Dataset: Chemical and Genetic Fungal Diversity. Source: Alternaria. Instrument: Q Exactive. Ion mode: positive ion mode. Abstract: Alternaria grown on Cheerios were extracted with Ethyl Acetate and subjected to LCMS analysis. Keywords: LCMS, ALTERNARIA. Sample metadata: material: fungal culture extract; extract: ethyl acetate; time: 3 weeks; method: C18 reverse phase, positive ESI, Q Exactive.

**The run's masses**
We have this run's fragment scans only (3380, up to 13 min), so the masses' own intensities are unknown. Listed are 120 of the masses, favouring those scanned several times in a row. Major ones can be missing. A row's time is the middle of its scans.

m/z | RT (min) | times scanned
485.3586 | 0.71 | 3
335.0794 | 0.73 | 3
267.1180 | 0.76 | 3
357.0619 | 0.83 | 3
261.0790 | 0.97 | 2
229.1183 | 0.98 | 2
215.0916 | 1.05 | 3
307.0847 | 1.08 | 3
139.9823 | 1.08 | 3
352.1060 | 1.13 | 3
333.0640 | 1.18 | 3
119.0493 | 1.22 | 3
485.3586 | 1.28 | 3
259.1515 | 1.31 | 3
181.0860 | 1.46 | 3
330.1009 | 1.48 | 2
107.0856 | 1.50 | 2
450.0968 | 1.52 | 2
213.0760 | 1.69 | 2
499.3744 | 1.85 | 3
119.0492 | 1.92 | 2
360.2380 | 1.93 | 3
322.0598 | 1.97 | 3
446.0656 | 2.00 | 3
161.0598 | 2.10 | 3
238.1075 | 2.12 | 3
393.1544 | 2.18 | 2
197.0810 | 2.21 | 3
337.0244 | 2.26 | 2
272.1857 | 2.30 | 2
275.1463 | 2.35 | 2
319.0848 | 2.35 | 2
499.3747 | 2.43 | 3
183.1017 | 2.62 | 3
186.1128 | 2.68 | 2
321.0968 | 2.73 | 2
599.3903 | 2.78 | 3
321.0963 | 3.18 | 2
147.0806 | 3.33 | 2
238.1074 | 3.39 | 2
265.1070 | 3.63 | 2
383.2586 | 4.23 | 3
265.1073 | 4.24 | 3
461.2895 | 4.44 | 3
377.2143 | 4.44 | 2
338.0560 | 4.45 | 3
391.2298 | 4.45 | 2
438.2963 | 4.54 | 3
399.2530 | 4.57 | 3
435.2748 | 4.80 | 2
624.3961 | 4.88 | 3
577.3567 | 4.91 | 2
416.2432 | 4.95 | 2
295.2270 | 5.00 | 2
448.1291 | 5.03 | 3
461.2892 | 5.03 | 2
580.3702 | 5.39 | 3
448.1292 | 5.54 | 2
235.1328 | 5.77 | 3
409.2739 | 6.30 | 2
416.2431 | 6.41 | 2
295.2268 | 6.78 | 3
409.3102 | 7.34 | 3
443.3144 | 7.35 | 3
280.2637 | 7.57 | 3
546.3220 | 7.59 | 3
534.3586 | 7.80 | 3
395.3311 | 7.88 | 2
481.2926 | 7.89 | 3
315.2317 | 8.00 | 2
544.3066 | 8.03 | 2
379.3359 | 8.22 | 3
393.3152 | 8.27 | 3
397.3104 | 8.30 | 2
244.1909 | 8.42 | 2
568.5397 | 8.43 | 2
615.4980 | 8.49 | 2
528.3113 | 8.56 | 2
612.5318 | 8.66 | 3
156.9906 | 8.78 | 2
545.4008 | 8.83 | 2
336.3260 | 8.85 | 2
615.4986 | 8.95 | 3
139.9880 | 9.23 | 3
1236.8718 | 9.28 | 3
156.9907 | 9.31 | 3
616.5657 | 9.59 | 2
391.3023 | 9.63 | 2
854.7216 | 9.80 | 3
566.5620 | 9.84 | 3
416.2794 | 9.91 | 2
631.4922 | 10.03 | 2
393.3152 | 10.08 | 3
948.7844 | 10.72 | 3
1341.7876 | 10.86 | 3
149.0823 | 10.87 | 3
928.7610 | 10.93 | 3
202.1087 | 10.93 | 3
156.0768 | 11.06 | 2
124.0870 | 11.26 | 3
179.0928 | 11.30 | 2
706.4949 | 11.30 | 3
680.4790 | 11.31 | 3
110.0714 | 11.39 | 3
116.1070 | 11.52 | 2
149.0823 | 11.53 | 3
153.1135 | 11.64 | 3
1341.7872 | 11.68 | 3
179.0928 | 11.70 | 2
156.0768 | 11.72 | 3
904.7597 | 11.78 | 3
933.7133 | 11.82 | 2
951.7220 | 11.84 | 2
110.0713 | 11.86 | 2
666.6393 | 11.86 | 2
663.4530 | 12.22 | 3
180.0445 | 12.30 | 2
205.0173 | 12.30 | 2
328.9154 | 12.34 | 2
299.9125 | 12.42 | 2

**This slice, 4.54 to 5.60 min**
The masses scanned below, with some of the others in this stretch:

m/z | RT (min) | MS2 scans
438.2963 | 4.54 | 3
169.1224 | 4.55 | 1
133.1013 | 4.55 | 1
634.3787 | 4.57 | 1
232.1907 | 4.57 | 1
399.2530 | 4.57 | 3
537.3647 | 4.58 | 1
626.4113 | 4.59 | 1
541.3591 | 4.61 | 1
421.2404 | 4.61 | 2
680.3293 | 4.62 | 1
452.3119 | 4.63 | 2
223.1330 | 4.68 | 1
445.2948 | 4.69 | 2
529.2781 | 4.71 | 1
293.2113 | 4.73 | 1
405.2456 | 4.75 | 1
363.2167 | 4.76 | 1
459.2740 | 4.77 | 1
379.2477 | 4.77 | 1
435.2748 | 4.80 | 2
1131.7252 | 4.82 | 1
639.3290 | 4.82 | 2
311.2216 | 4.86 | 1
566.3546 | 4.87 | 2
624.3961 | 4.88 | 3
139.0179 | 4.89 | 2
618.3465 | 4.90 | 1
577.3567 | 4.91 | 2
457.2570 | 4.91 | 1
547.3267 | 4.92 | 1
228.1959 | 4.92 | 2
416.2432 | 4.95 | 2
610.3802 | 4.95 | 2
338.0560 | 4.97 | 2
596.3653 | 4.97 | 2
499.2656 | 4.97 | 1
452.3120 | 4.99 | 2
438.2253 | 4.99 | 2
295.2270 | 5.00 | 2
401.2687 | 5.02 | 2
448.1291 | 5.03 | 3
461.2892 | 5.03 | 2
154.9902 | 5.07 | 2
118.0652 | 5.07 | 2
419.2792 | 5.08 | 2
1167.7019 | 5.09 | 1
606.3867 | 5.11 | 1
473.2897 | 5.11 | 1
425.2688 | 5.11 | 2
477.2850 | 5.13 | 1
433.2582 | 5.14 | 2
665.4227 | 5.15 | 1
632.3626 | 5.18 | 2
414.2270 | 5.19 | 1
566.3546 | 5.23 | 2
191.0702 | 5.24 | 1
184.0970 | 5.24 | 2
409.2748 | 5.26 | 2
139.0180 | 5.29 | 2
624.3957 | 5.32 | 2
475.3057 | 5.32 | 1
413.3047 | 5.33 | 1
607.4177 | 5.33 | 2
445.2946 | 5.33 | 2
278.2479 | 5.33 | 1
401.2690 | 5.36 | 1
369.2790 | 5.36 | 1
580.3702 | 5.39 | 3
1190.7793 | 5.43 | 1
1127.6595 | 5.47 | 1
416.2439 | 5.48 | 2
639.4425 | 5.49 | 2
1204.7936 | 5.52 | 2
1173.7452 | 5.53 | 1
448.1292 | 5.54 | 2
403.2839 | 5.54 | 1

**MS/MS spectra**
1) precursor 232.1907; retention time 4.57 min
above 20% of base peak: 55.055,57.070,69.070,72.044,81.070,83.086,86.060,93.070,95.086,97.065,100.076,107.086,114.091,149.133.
Ion formula C12H26NO3+; adduct and structure open.
Peak assignments: 55.055: C4H7+; 57.070: C4H9+; 69.070: C5H9+; 72.044: C3H6NO+; 81.070: C6H9+; 83.086: C6H11+; 86.060: C4H8NO+; 93.070: C7H9+; 95.086: C7H11+; 97.065: C6H9O+; 100.076: C5H10NO+; 107.086: C8H11+; 114.091: C6H12NO+; 149.133: C11H17+

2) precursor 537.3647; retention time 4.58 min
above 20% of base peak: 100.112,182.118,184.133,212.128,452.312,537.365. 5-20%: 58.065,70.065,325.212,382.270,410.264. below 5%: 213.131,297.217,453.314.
Likely formula C28H48N4O6 ([M+H]+, ion C28H49N4O6+). Class: Peptidomimetics.
Peak assignments: 58.065: C3H8N+; 70.065: C4H8N+; 100.112: C6H14N+; 182.118: C10H16NO2+; 184.133: C10H18NO2+; 212.128: C11H18NO3+; 297.217: C16H29N2O3+; 325.212: C17H29N2O4+; 382.270: C20H36N3O4+; 410.264: C21H36N3O5+; 452.312: C24H42N3O5+ (C4H7NO lost); 537.365: C28H49N4O6+ (precursor)

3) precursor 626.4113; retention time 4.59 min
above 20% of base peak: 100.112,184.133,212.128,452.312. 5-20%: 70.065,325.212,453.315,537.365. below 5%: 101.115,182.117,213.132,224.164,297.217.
Likely formula C31H55N5O8 ([M+H]+, ion C31H56N5O8+).
Peak assignments: 70.065: C4H8N+; 100.112: C6H14N+; 184.133: C10H18NO2+; 212.128: C11H18NO3+; 325.212: C17H29N2O4+; 452.312: C24H42N3O5+; 537.365: C28H49N4O6+ (C3H7NO2 lost)

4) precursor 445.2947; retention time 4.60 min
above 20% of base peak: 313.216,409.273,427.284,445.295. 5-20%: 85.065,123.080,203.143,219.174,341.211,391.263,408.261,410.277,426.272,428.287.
Ion formula C27H41O5+; adduct and structure open.
Peak assignments: 85.065: C5H9O+; 123.080: C8H11O+; 203.143: C14H19O+; 219.174: C15H23O+; 313.216: C21H29O2+; 341.211: C22H29O3+; 391.263: C27H35O2+ (3 H2O lost); 409.273: C27H37O3+ (2 H2O lost); 427.284: C27H39O4+ (H2O lost); 445.295: C27H41O5+ (precursor)

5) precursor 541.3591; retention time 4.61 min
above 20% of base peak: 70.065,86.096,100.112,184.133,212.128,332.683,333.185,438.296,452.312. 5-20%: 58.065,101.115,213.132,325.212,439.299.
Likely formula C27H48N4O7 ([M+H]+, ion C27H49N4O7+). Class: Carboxylic acids and derivatives.
Peak assignments: 58.065: C3H8N+; 70.065: C4H8N+; 86.096: C5H12N+; 100.112: C6H14N+; 184.133: C10H18NO2+; 212.128: C11H18NO3+; 325.212: C17H29N2O4+; 438.296: C23H40N3O5+; 452.312: C24H42N3O5+ (C3H7NO2 lost)

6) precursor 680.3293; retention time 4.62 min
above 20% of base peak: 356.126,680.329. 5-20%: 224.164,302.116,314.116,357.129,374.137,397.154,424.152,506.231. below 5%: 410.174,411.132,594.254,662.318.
Formula C34H40F3N9O3 ([M+H]+), rings plus double bonds: 18. No structure assigned.
Peak assignments: 224.164: C13H22NO2+; 594.254: C29H31F3N9O2+ (C5H10O lost); 662.318: C34H39F3N9O2+ (H2O lost); 680.329: C34H41F3N9O3+ (precursor)

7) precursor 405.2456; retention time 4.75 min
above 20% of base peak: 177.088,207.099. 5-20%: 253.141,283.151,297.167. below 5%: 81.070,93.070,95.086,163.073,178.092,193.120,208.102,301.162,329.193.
Ion formula C16H33N6O6+; adduct and structure open. Class: Organonitrogen compounds.
Peak assignments: 177.088: C7H9N6+; 207.099: C8H11N6O+; 329.193: C13H25N6O4+ (C3H8O2 lost)

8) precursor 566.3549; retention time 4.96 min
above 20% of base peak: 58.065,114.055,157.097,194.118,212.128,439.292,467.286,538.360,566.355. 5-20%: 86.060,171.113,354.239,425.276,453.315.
[M+H]+ of C28H47N5O7; a weak lead is CCC1OC(=O)CCNC(=O)C(C)N(C)C(=O)C(C(C)C)N(C)C(=O)C(C(C)CC)NC(=O)C2CCCN2C1=O or something close to it. Class: Peptidomimetics.
Peak assignments: 58.065: C3H8N+; 86.060: C4H8NO+; 114.055: C5H8NO2+; 157.097: C7H13N2O2+; 171.113: C8H15N2O2+; 194.118: C11H16NO2+; 212.128: C11H18NO3+; 354.239: C18H32N3O4+; 425.276: C21H37N4O5+; 439.292: C22H39N4O5+; 467.286: C23H39N4O6+ (C5H9NO lost); 538.360: C27H48N5O6+ (CO lost); 566.355: C28H48N5O7+ (precursor)

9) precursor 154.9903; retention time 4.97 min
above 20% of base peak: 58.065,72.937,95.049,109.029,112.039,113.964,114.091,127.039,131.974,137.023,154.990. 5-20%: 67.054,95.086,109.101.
Probably not a sample metabolite as such: iron adduct ion, FeC4H7N2O+. A better scan would help confirm this.

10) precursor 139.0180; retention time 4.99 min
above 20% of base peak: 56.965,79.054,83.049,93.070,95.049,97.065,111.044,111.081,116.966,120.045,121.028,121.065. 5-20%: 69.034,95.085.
Probably not a sample metabolite as such: calcium adduct ion, CaC4H7N2O+. A better scan would help confirm this.

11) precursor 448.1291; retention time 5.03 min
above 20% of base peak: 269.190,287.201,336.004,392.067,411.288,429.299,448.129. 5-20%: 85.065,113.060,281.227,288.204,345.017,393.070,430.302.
Neutral losses: C4H8 to 392.067. Small ions: 113.060 C6H9O2+, 85.065 C5H9O+.

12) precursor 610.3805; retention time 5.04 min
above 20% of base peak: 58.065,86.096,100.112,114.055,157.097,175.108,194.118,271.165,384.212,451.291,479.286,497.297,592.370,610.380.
[M+H]+ of C30H51N5O8; a weak lead is Hydroxydestruxin B, CCC(C)C1NC(=O)C2CCCN2C(=O)C(CC(C)(C)O)OC(=O)CCNC(=O)C(C)N(C)C(=O)C(C(C)C)N(C)C1=O or something close to it. Class: Peptidomimetics.
Peak assignments: 58.065: C3H8N+; 86.096: C5H12N+; 100.112: C6H14N+; 114.055: C5H8NO2+; 157.097: C7H13N2O2+; 175.108: C7H15N2O3+; 194.118: C11H16NO2+; 271.165: C13H23N2O4+; 384.212: C18H30N3O6+; 451.291: C23H39N4O5+; 479.286: C24H39N4O6+; 497.297: C24H41N4O7+; 592.370: C30H50N5O7+ (H2O lost); 610.380: C30H52N5O8+ (precursor)

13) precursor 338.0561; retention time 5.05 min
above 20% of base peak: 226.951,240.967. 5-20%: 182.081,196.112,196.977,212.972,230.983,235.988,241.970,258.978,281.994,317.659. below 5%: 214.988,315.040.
Reads as inorganic or metal-containing ion.

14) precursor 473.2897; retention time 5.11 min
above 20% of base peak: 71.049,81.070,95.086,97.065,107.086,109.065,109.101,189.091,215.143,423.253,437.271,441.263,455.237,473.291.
Ion formula C28H41O6+; adduct and structure open.
Peak assignments: 71.049: C4H7O+; 81.070: C6H9+; 95.086: C7H11+; 97.065: C6H9O+; 107.086: C8H11+; 109.065: C7H9O+; 109.101: C8H13+; 189.091: C12H13O2+; 215.143: C15H19O+; 423.253: C27H35O4+; 441.263: C27H37O5+ (CH4O lost); 473.291: C28H41O6+ (precursor)

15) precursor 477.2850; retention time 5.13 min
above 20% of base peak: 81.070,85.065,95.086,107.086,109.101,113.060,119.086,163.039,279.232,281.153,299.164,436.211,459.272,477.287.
Best ion formula, uncertain: C27H41O7+.
Peak assignments: 81.070: C6H9+; 85.065: C5H9O+; 95.086: C7H11+; 107.086: C8H11+; 109.101: C8H13+; 113.060: C6H9O2+; 119.086: C9H11+; 163.039: C9H7O3+; 279.232: C18H31O2+; 299.164: C19H23O3+; 477.287: C27H41O7+ (precursor)

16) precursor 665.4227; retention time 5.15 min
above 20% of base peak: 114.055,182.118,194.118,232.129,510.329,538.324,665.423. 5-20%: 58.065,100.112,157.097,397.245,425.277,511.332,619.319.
Likely formula C33H56N6O8 ([M+H]+, ion C33H57N6O8+). Class: Peptidomimetics.
Peak assignments: 58.065: C3H8N+; 100.112: C6H14N+; 114.055: C5H8NO2+; 157.097: C7H13N2O2+; 182.118: C10H16NO2+; 194.118: C11H16NO2+; 232.129: C9H18N3O4+; 397.245: C19H33N4O5+; 425.277: C21H37N4O5+; 510.329: C25H44N5O6+; 538.324: C26H44N5O7+; 665.423: C33H57N6O8+ (precursor)

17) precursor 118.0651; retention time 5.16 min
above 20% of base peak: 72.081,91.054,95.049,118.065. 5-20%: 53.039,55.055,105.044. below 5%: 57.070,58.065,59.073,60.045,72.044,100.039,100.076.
Best ion formula, uncertain: C8H8N+. Class: Benzene and substituted derivatives.
Peak assignments: 53.039: C4H5+ (C4H3N lost); 91.054: C7H7+ (HCN lost); 118.065: C8H8N+ (precursor)

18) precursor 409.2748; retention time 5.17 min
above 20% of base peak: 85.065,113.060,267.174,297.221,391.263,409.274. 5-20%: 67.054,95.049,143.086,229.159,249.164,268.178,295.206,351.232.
Best ion formula, uncertain: C27H37O3+.
Peak assignments: 67.054: C5H7+; 85.065: C5H9O+; 95.049: C6H7O+; 113.060: C6H9O2+; 143.086: C11H11+; 229.159: C16H21O+; 249.164: C19H21+; 267.174: C19H23O+; 295.206: C21H27O+; 297.221: C21H29O+; 351.232: C24H31O2+ (C3H6O lost); 391.263: C27H35O2+ (H2O lost); 409.274: C27H37O3+ (precursor)

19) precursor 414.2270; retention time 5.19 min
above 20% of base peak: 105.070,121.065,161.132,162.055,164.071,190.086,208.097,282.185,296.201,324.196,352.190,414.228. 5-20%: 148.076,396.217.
Ion formula C24H32NO5+; adduct and structure open.
Peak assignments: 105.070: C8H9+; 121.065: C8H9O+; 148.076: C9H10NO+; 161.132: C12H17+; 162.055: C9H8NO2+; 164.071: C9H10NO2+; 190.086: C11H12NO2+; 208.097: C11H14NO3+; 282.185: C19H24NO+; 296.201: C20H26NO+; 324.196: C21H26NO2+ (C3H6O3 lost); 352.190: C22H26NO3+ (C2H6O2 lost); 396.217: C24H30NO4+ (H2O lost); 414.228: C24H32NO5+ (precursor)

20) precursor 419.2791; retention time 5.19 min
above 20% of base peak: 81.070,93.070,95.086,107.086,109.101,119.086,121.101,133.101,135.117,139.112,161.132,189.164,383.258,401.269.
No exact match. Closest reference: terpestacin, CC1=CCC2(C)C(=O)C(O)=C(C(C)CO)C2CC=C(C)C(O)CCC(C)=CCC1 ([M+H-H2O]+ 385.2737), shifted by +34.0055 (+H2O2). That gives C25H39O5+. Treat the relationship as a lead only.
Peak assignments: 81.070: C6H9+; 93.070: C7H9+; 95.086: C7H11+; 107.086: C8H11+; 109.101: C8H13+; 119.086: C9H11+; 121.101: C9H13+; 133.101: C10H13+; 135.117: C10H15+; 161.132: C12H17+; 189.164: C14H21+; 383.258: C25H35O3+ (2 H2O lost); 401.269: C25H37O4+ (H2O lost)

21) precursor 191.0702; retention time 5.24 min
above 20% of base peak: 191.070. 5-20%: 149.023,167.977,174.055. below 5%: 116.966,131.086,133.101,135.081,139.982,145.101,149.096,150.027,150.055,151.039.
Probably not a sample metabolite as such: calcium adduct ion, CaC5H15N2O3+.

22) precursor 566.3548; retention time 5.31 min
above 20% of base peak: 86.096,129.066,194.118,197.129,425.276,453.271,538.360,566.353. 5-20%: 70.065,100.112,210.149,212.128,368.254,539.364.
Likely formula C28H47N5O7 ([M+H]+, ion C28H48N5O7+). Class: Peptidomimetics.
Peak assignments: 70.065: C4H8N+; 86.096: C5H12N+; 100.112: C6H14N+; 129.066: C5H9N2O2+; 194.118: C11H16NO2+; 197.129: C10H17N2O2+; 210.149: C12H20NO2+; 212.128: C11H18NO3+; 368.254: C19H34N3O4+; 425.276: C21H37N4O5+; 453.271: C22H37N4O6+; 538.360: C27H48N5O6+ (CO lost); 566.353: C28H48N5O7+ (precursor)

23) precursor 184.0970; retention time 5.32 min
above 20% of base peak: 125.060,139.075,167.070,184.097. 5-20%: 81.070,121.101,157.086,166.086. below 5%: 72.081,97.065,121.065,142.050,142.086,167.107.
Likely formula C9H13NO3 ([M+H]+, ion C9H14NO3+).
Peak assignments: 72.081: C4H10N+; 81.070: C6H9+; 97.065: C6H9O+ (C3H5NO2 lost); 121.065: C8H9O+ (CH5NO2 lost); 125.060: C7H9O2+ (C2H5NO lost); 139.075: C8H11O2+ (CH3NO lost); 142.050: C6H8NO3+ (C3H6 lost); 142.086: C7H12NO2+ (C2H2O lost); 157.086: C8H13O3+ (HCN lost); 166.086: C9H12NO2+ (H2O lost); 167.070: C9H11O3+ (NH3 lost); 184.097: C9H14NO3+ (precursor)
Chance of each structure for C9H13NO3 [M+H]+: 0.20 3-Aipta, CC(=O)C1=C(O)C(C(C)C)NC1=O; 0.80 other

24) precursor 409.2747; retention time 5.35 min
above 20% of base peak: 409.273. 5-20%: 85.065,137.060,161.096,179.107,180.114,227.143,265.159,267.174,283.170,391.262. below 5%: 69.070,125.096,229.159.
Best ion formula, uncertain: C27H37O3+. This ion alone may not settle the call.
Peak assignments: 69.070: C5H9+; 85.065: C5H9O+; 125.096: C8H13O+; 137.060: C8H9O2+; 161.096: C11H13O+; 179.107: C11H15O2+; 180.114: C11H16O2+•; 227.143: C16H19O+; 229.159: C16H21O+; 265.159: C19H21O+; 267.174: C19H23O+; 283.170: C19H23O2+; 391.262: C27H35O2+ (H2O lost); 409.273: C27H37O3+ (precursor)

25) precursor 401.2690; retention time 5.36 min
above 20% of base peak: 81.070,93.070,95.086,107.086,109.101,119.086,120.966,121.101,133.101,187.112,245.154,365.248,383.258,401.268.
Ion formula C25H37O4+; adduct and structure open.
Peak assignments: 81.070: C6H9+; 93.070: C7H9+; 95.086: C7H11+; 107.086: C8H11+; 109.101: C8H13+; 119.086: C9H11+; 121.101: C9H13+; 133.101: C10H13+; 187.112: C13H15O+; 245.154: C16H21O2+; 365.248: C25H33O2+ (2 H2O lost); 383.258: C25H35O3+ (H2O lost); 401.268: C25H37O4+ (precursor)

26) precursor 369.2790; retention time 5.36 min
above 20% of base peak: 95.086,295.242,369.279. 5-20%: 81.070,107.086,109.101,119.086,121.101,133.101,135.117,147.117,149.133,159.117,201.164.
Ion formula C25H37O2+; adduct and structure open.
Peak assignments: 81.070: C6H9+; 95.086: C7H11+; 107.086: C8H11+; 109.101: C8H13+; 119.086: C9H11+; 121.101: C9H13+; 133.101: C10H13+; 135.117: C10H15+; 147.117: C11H15+; 149.133: C11H17+; 159.117: C12H15+; 201.164: C15H21+; 295.242: C22H31+ (C3H6O2 lost); 369.279: C25H37O2+ (precursor)

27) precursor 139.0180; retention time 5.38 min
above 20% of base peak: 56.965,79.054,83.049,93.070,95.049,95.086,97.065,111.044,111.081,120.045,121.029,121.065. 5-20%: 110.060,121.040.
Probably not a sample metabolite as such: calcium adduct ion, CaC4H7N2O+. A better scan would help confirm this.

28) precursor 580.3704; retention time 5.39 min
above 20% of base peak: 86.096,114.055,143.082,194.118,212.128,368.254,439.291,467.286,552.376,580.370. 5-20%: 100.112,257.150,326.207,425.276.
C29H49N5O7, [M+H]+: destruxin B2 or an isomer (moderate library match). CC(C)CC1OC(=O)CCNC(=O)C(C)N(C)C(=O)C(C(C)C)N(C)C(=O)C(C(C)C)NC(=O)C2CCCN2C1=O. Compound class: Organic acids and derivatives / Peptidomimetics.
Peak assignments: 86.096: C5H12N+; 114.055: C5H8NO2+; 194.118: C11H16NO2+; 212.128: C11H18NO3+; 368.254: C19H34N3O4+; 439.291: C22H39N4O5+; 467.286: C23H39N4O6+; 580.370: C29H50N5O7+ (precursor)

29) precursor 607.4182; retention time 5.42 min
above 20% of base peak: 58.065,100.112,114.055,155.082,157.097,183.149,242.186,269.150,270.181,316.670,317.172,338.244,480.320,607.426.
Likely formula C31H54N6O6 ([M+H]+, ion C31H55N6O6+).
Peak assignments: 58.065: C3H8N+; 100.112: C6H14N+; 114.055: C5H8NO2+; 155.082: C7H11N2O2+; 157.097: C7H13N2O2+; 183.149: C10H19N2O+; 242.186: C12H24N3O2+; 269.150: C13H21N2O4+; 270.181: C13H24N3O3+; 338.244: C18H32N3O3+

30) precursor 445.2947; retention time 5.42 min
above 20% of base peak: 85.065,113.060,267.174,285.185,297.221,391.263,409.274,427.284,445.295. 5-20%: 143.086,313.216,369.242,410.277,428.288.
Ion formula C27H41O5+; adduct and structure open.
Peak assignments: 85.065: C5H9O+; 113.060: C6H9O2+; 143.086: C11H11+; 267.174: C19H23O+; 285.185: C19H25O2+; 297.221: C21H29O+; 313.216: C21H29O2+; 369.242: C24H33O3+ (C3H8O2 lost); 391.263: C27H35O2+ (3 H2O lost); 409.274: C27H37O3+ (2 H2O lost); 427.284: C27H39O4+ (H2O lost); 445.295: C27H41O5+ (precursor)

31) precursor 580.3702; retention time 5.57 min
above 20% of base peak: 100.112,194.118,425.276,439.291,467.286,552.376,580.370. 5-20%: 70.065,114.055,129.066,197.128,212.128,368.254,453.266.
Ion formula C29H50N5O7+; adduct and structure open. Class: Peptidomimetics.
Peak assignments: 70.065: C4H8N+; 100.112: C6H14N+; 114.055: C5H8NO2+; 129.066: C5H9N2O2+; 194.118: C11H16NO2+; 197.128: C10H17N2O2+; 212.128: C11H18NO3+; 368.254: C19H34N3O4+; 425.276: C21H37N4O5+; 439.291: C22H39N4O5+; 467.286: C23H39N4O6+; 552.376: C28H50N5O6+ (CO lost); 580.370: C29H50N5O7+ (precursor)

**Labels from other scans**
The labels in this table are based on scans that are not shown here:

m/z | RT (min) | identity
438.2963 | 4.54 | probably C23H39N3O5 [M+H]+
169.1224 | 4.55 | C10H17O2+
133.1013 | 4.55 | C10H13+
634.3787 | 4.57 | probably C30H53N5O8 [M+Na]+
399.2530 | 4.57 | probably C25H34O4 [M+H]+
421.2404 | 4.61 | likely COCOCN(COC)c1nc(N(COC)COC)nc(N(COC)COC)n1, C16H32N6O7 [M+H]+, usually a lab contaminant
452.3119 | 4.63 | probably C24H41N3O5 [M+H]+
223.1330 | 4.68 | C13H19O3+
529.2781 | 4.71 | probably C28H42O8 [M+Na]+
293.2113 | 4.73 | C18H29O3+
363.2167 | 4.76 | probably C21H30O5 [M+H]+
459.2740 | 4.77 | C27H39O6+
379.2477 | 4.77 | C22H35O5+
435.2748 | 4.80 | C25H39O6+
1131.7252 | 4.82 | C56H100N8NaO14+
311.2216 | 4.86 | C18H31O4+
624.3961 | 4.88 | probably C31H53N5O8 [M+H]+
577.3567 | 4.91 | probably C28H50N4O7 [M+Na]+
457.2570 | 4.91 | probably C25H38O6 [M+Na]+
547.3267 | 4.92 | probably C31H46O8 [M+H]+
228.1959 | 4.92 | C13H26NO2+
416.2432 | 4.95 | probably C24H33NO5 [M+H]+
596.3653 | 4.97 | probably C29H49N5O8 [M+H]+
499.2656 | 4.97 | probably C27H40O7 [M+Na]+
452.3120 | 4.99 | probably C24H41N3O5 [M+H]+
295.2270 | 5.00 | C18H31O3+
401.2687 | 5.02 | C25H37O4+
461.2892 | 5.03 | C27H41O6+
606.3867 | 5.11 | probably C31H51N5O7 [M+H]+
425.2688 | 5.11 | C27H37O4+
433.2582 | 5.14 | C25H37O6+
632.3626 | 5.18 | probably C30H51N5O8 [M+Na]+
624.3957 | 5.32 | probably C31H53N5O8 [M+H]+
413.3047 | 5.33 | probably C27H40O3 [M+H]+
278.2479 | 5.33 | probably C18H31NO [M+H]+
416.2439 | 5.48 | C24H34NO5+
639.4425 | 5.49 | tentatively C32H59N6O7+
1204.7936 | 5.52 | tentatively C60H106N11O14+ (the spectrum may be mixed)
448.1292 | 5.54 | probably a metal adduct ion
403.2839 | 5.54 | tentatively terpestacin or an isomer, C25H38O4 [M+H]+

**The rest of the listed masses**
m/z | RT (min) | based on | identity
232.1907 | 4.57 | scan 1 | C12H26NO3+
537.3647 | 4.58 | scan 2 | probably C28H48N4O6 [M+H]+
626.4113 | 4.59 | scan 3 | probably C31H55N5O8 [M+H]+
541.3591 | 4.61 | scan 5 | probably C27H48N4O7 [M+H]+
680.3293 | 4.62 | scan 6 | probably C34H40F3N9O3 [M+H]+
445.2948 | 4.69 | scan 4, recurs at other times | C27H41O5+ (perhaps background, or a peak's tail)
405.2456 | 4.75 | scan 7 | C16H33N6O6+
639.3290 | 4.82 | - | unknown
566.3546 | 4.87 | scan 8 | tentatively CCC1OC(=O)CCNC(=O)C(C)N(C)C(=O)C(C(C)C)N(C)C(=O)C(C(C)CC)NC(=O)C2CCCN2C1=O or an isomer, C28H47N5O7 [M+H]+
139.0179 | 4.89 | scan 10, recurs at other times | probably a calcium adduct ion (perhaps background, or a peak's tail)
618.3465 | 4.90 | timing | probably [M+Na]+ of the molecule that gives 596.3653 (C29H49N5O8)
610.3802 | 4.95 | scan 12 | tentatively Hydroxydestruxin B or an isomer, C30H51N5O8 [M+H]+
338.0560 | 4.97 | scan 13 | probably an inorganic or metal-containing ion
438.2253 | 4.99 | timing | probably [M+Na]+ of the molecule that gives 416.2432 (C24H33NO5)
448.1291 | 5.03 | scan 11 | unknown
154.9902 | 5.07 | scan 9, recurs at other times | probably an iron adduct ion (perhaps background, or a peak's tail)
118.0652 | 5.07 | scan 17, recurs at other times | tentatively C8H8N+ (perhaps background, or a peak's tail)
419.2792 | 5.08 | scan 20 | C25H39O5+
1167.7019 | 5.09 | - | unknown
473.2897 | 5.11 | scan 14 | C28H41O6+
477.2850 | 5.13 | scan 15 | tentatively C27H41O7+
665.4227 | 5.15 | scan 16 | probably C33H56N6O8 [M+H]+
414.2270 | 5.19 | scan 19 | C24H32NO5+
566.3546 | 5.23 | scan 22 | probably C28H47N5O7 [M+H]+
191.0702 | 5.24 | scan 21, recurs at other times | probably a calcium adduct ion (perhaps background, or a peak's tail)
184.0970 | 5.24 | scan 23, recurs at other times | probably C9H13NO3 [M+H]+ (perhaps background, or a peak's tail)
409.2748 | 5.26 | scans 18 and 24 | tentatively C27H37O3+
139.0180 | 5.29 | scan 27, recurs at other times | probably a calcium adduct ion (perhaps background, or a peak's tail)
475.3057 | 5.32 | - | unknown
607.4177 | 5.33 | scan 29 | probably C31H54N6O6 [M+H]+
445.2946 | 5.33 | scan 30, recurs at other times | C27H41O5+ (perhaps background, or a peak's tail)
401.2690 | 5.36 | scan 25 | C25H37O4+
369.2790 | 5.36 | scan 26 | C25H37O2+
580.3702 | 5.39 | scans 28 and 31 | tentatively destruxin B2 or an isomer, C29H49N5O7 [M+H]+
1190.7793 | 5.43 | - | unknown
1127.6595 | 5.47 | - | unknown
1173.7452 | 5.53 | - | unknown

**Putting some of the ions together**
- At 4.95 min, 2 masses probably come from one molecule, C24H33NO5: 416.2432 [M+H]+ and 438.2253 [M+Na]+.
- At 4.97 min, 2 masses probably come from one molecule, C29H49N5O8: 596.3653 [M+H]+ and 618.3465 [M+Na]+.